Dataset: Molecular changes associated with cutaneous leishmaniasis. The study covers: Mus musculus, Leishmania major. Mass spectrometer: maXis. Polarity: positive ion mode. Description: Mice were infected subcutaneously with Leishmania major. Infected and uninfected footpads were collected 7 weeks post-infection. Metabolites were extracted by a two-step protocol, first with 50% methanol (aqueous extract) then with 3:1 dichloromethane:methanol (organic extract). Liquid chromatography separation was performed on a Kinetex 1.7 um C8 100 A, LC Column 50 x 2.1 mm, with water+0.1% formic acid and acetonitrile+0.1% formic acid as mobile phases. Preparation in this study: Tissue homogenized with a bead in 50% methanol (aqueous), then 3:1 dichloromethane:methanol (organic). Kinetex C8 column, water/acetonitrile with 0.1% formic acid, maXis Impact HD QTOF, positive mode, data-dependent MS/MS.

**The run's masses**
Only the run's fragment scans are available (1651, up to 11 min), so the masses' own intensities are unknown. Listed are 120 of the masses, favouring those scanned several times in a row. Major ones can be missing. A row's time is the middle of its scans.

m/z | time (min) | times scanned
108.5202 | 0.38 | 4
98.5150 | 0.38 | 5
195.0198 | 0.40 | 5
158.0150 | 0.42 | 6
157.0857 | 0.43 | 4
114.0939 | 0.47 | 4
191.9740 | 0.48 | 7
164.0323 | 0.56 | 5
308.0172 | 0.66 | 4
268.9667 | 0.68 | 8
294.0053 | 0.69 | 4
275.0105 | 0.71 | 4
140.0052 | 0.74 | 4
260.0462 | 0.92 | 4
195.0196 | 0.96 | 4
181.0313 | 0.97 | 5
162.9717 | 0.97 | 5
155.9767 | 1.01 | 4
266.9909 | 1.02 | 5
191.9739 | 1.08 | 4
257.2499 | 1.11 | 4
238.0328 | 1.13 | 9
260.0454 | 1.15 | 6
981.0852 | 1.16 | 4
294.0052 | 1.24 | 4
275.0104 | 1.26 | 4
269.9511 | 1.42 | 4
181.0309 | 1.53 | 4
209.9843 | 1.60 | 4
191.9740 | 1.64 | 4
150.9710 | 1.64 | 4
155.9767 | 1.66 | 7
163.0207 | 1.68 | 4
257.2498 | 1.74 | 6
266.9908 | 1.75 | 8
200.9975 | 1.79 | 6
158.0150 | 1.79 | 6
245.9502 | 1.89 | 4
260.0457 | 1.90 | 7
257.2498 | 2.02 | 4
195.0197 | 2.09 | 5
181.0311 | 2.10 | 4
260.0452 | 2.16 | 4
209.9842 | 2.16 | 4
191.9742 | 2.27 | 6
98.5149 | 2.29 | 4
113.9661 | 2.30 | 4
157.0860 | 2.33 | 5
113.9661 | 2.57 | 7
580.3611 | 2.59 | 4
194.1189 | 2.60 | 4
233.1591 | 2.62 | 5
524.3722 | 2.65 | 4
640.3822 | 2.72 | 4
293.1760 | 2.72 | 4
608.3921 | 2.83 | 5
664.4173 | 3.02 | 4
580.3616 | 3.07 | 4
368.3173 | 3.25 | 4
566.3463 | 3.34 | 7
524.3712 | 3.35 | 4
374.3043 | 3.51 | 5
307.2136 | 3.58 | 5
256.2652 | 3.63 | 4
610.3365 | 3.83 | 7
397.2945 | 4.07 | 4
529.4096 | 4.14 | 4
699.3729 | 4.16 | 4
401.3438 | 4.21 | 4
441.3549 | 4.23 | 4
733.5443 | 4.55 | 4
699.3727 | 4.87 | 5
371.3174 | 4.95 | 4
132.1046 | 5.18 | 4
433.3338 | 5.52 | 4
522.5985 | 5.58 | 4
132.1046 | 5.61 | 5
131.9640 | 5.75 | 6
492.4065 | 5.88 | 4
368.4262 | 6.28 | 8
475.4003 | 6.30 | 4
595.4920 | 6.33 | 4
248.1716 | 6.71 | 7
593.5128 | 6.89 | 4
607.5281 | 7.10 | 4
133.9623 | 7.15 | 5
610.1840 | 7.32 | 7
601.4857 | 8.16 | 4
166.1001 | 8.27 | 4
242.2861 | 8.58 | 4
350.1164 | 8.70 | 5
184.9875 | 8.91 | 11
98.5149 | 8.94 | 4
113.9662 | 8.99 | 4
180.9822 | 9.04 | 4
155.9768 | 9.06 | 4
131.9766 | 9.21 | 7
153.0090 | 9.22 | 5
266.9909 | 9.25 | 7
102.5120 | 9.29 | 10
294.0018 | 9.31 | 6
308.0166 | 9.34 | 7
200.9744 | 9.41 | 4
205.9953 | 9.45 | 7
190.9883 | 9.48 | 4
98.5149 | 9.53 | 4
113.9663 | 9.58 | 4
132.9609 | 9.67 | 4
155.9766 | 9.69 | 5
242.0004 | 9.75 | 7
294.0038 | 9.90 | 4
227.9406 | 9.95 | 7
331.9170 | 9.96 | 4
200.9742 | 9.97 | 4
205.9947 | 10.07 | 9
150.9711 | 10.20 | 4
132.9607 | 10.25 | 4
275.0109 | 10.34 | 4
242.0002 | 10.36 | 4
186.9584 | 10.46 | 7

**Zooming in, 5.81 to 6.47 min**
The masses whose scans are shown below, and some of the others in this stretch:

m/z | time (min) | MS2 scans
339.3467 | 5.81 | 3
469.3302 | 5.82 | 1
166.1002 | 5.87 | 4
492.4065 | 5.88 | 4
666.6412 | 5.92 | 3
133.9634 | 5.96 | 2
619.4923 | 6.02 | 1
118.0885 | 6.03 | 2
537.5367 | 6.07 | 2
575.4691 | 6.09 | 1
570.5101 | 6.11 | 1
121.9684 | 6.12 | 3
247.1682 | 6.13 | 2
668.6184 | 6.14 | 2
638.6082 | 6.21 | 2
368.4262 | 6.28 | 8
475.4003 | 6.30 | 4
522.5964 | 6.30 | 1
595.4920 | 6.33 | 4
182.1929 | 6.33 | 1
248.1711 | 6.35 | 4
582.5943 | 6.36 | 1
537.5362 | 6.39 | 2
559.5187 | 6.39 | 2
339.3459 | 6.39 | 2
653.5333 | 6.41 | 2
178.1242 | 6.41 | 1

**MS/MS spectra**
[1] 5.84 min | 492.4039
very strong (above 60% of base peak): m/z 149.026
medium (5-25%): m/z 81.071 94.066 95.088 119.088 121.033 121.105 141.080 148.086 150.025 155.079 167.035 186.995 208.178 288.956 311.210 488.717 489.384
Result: Assigned product ions: 167.035 C8H7O4+, 119.088 C9H11+, 81.071 C6H9+. Ion formula probably C30H54NO4+.

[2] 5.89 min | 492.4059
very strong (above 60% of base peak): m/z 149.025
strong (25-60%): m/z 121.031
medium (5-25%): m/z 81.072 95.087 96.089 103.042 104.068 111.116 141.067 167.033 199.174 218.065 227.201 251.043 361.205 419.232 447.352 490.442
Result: Fragments: 447.352 C28H47O4+, 227.201 C14H27O2+, 167.033 C8H7O4+, 149.025 C8H5O3+, 111.116 C8H15+, 95.087 C7H11+. Ion formula probably C30H54NO4+. Class: Benzene and substituted derivatives.
Candidates for C30H50O4 [M+NH4]+, with the chance of each:
  21% Diundecyl phthalate, CCCCCCCCCCCOC(=O)c1ccccc1C(=O)OCCCCCCCCCCC
  79% not listed

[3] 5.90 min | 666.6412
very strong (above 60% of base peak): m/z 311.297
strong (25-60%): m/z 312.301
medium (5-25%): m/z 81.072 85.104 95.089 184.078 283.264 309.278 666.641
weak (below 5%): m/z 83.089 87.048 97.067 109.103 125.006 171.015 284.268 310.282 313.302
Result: Assigned ions: 311.297 C20H39O2+, 309.278 C20H37O2+, 283.264 C18H35O2+, 81.072 C6H9+. Ion formula probably C42H84NO4+.

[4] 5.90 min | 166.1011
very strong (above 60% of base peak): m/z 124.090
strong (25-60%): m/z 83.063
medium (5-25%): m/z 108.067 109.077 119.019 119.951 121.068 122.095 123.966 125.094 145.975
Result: Precursor loses C2H2O to 124.090.

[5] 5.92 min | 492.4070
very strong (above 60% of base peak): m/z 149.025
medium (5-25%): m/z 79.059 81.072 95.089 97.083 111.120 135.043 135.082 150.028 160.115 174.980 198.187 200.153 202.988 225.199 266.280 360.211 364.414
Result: Fragment formulas: 198.187 C12H24NO+, 149.025 C8H5O3+, 135.082 C9H11O+, 135.043 C8H7O2+. Ion formula probably C30H54NO4+.

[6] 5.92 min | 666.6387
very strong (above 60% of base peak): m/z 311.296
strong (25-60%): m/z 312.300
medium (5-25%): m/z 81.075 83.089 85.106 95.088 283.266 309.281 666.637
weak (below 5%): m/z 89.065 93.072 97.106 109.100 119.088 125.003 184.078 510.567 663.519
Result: Peaks explained: 311.296 C20H39O2+, 309.281 C20H37O2+, 283.266 C18H35O2+, 93.072 C7H9+. Ion formula probably C42H84NO4+.

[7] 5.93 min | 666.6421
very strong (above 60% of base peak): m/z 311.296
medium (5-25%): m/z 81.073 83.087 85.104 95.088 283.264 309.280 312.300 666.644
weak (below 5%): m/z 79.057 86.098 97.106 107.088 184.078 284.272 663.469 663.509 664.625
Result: Assigned ions: 311.296 C20H39O2+, 309.280 C20H37O2+, 283.264 C18H35O2+, 83.087 C6H11+. Ion formula probably C42H84NO4+.

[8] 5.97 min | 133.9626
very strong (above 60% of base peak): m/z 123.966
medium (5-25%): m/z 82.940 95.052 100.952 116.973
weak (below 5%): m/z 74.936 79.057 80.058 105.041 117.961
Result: Likely inorganic or metal-containing ion.

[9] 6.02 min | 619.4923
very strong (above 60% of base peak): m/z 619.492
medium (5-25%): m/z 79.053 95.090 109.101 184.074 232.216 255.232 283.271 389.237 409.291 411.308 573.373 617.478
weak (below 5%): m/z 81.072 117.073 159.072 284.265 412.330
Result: Unknown.

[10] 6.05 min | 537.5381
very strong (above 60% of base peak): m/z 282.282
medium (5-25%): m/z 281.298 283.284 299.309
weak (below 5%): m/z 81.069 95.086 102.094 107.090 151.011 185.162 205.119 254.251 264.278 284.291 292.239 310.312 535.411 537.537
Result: Peaks explained: 299.309 C18H39N2O+, 282.282 C18H36NO+, 281.298 C18H37N2+. [M+H]+ of C34H68N2O2; a weak lead is N-[2-(hexadecanoylamino)ethyl]hexadecanamide, CCCCCCCCCCCCCCCC(=O)NCCNC(=O)CCCCCCCCCCCCCCC or something close to it. Class: Fatty Acyls.
Candidates for C34H68N2O2 [M+H]+, with the chance of each:
  40% N-[2-(hexadecanoylamino)ethyl]hexadecanamide, CCCCCCCCCCCCCCCC(=O)NCCNC(=O)CCCCCCCCCCCCCCC
  60% not listed

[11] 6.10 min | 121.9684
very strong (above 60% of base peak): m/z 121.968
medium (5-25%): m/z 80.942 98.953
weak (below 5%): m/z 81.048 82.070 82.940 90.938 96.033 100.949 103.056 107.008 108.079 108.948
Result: Likely inorganic or metal-containing ion.

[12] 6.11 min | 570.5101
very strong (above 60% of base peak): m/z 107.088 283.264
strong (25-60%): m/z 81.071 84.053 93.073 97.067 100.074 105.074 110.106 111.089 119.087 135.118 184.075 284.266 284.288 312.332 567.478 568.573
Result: No confident match or formula.

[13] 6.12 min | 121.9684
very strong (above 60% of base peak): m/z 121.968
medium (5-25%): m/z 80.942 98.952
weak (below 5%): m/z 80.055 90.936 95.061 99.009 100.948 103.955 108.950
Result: Likely inorganic or metal-containing ion.

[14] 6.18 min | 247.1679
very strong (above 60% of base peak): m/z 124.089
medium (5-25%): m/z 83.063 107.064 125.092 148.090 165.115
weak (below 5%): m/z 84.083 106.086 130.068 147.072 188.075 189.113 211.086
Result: Ion formula probably C12H19N6+. This scan alone may not settle the call. Much of the strong signal is not assigned to this ion.

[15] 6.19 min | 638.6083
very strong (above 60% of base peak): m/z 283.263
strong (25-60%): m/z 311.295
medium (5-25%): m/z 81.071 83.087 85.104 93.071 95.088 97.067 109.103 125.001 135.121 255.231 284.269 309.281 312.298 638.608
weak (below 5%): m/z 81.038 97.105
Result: Assigned product ions: 311.295 C20H39O2+, 309.281 C20H37O2+, 283.263 C18H35O2+, 255.231 C16H31O2+, 109.103 C8H13+, 83.087 C6H11+. Ion formula probably C40H80NO4+.

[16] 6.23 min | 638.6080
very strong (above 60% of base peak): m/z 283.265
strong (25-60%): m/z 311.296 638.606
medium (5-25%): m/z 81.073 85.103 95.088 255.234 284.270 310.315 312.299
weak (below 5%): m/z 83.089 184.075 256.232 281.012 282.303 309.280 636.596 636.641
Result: Peaks explained: 311.296 C20H39O2+, 283.265 C18H35O2+, 255.234 C16H31O2+, 85.103 C6H13+. Ion formula probably C40H80NO4+.

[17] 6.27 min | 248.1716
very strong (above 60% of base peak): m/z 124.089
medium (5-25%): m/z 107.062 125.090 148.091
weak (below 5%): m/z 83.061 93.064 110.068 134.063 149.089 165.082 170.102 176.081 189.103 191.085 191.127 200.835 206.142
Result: Ion formula probably C12H19N6+. The selected precursor is its M+1 isotope peak.

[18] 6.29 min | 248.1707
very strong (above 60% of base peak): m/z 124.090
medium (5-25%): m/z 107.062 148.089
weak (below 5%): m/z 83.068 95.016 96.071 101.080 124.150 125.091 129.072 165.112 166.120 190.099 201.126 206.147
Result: Ion formula probably C12H19N6+. The selected precursor is its M+1 isotope peak.

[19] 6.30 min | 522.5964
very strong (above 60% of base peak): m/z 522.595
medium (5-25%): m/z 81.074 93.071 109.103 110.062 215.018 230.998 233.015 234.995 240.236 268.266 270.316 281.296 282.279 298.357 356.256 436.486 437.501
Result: Ion formula probably C36H76N+.

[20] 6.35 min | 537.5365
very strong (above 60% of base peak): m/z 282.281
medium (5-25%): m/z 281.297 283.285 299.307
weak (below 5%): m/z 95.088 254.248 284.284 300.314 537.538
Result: Peaks explained: 299.307 C18H39N2O+, 282.281 C18H36NO+, 281.297 C18H37N2+. [M+H]+ of C34H68N2O2; a weak lead is N-[2-(hexadecanoylamino)ethyl]hexadecanamide, CCCCCCCCCCCCCCCC(=O)NCCNC(=O)CCCCCCCCCCCCCCC or something close to it. Class: Fatty Acyls.

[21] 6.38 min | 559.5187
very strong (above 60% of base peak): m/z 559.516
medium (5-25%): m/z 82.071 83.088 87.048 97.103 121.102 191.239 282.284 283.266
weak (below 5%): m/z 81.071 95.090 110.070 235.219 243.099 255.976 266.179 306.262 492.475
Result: Elutes with scan 20, and together they fit one molecule, C34H68N2O2, as [M+H]+ there and [M+Na]+ here. The ion is then C34H68N2NaO2+.

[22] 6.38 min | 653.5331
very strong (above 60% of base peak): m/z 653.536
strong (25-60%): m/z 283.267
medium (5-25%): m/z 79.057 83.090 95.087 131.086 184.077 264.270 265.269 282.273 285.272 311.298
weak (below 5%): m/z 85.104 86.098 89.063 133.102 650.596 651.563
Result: Unassigned.

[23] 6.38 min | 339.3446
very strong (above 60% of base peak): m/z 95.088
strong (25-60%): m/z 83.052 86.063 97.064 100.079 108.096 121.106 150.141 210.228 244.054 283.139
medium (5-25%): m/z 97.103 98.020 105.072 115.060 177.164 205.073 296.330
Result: Unassigned.

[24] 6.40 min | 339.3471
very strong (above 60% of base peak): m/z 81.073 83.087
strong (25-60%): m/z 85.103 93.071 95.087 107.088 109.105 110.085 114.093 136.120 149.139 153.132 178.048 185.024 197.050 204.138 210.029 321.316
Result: Not annotated.

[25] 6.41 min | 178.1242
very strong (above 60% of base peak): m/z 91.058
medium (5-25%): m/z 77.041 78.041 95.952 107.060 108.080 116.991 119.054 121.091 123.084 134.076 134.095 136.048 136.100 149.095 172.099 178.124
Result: Ranked ion formulas (unconfirmed): C8H20NOS+, score 0.08.

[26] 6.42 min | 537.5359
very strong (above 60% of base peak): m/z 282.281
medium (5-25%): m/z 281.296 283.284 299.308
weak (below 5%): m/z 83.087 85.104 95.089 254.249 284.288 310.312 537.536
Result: [M+H]+ of C34H68N2O2; a weak lead is N-[2-(hexadecanoylamino)ethyl]hexadecanamide, CCCCCCCCCCCCCCCC(=O)NCCNC(=O)CCCCCCCCCCCCCCC or something close to it. Class: Fatty Acyls.

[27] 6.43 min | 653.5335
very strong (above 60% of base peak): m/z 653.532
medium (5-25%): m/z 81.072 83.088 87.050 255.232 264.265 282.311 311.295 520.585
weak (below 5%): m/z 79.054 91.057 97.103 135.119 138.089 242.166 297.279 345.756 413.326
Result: No confident match or formula.

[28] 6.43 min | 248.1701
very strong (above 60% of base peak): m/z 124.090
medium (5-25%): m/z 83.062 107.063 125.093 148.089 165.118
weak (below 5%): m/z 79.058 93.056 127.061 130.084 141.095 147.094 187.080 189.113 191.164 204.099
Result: Ion formula probably C12H19N6+. The selected precursor is its M+1 isotope peak.

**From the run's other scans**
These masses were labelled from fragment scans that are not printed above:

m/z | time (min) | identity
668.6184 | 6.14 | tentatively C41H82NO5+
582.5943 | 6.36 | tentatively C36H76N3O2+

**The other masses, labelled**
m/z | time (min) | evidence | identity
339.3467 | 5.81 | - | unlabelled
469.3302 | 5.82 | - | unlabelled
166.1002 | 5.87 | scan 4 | unlabelled
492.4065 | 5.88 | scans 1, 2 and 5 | tentatively C30H54NO4+
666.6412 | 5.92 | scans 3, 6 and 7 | tentatively C42H84NO4+
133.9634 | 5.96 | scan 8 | probably an inorganic or metal-containing ion
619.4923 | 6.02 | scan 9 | unlabelled
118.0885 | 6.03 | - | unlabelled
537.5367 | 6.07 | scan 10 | tentatively N-[2-(hexadecanoylamino)ethyl]hexadecanamide or an isomer, C34H68N2O2 [M+H]+, usually a lab contaminant
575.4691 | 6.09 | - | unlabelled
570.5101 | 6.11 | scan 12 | unlabelled
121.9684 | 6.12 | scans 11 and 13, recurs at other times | probably an inorganic or metal-containing ion (perhaps background, or a peak's tail)
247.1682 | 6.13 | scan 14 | tentatively C12H19N6+ (the spectrum may be mixed)
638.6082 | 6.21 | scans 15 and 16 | tentatively C40H80NO4+
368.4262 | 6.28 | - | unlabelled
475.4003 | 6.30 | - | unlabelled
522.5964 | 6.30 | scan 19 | tentatively C36H76N+
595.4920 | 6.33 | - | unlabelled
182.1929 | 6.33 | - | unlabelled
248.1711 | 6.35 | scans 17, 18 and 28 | perhaps an isotope peak of C12H19N6+
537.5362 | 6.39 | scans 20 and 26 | tentatively N-[2-(hexadecanoylamino)ethyl]hexadecanamide or an isomer, C34H68N2O2 [M+H]+, usually a lab contaminant
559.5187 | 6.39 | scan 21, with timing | probably [M+Na]+ of the molecule that gives 537.5362 (tentatively N-[2-(hexadecanoylamino)ethyl]hexadecanamide or an isomer), usually a lab contaminant
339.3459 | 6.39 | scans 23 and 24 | unlabelled
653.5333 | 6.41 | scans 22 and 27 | unlabelled
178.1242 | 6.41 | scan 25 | unlabelled

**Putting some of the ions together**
- At 6.39 min, 2 masses probably come from one molecule, tentatively N-[2-(hexadecanoylamino)ethyl]hexadecanamide or an isomer (C34H68N2O2), usually a lab contaminant: 537.5362 [M+H]+ and 559.5187 [M+Na]+.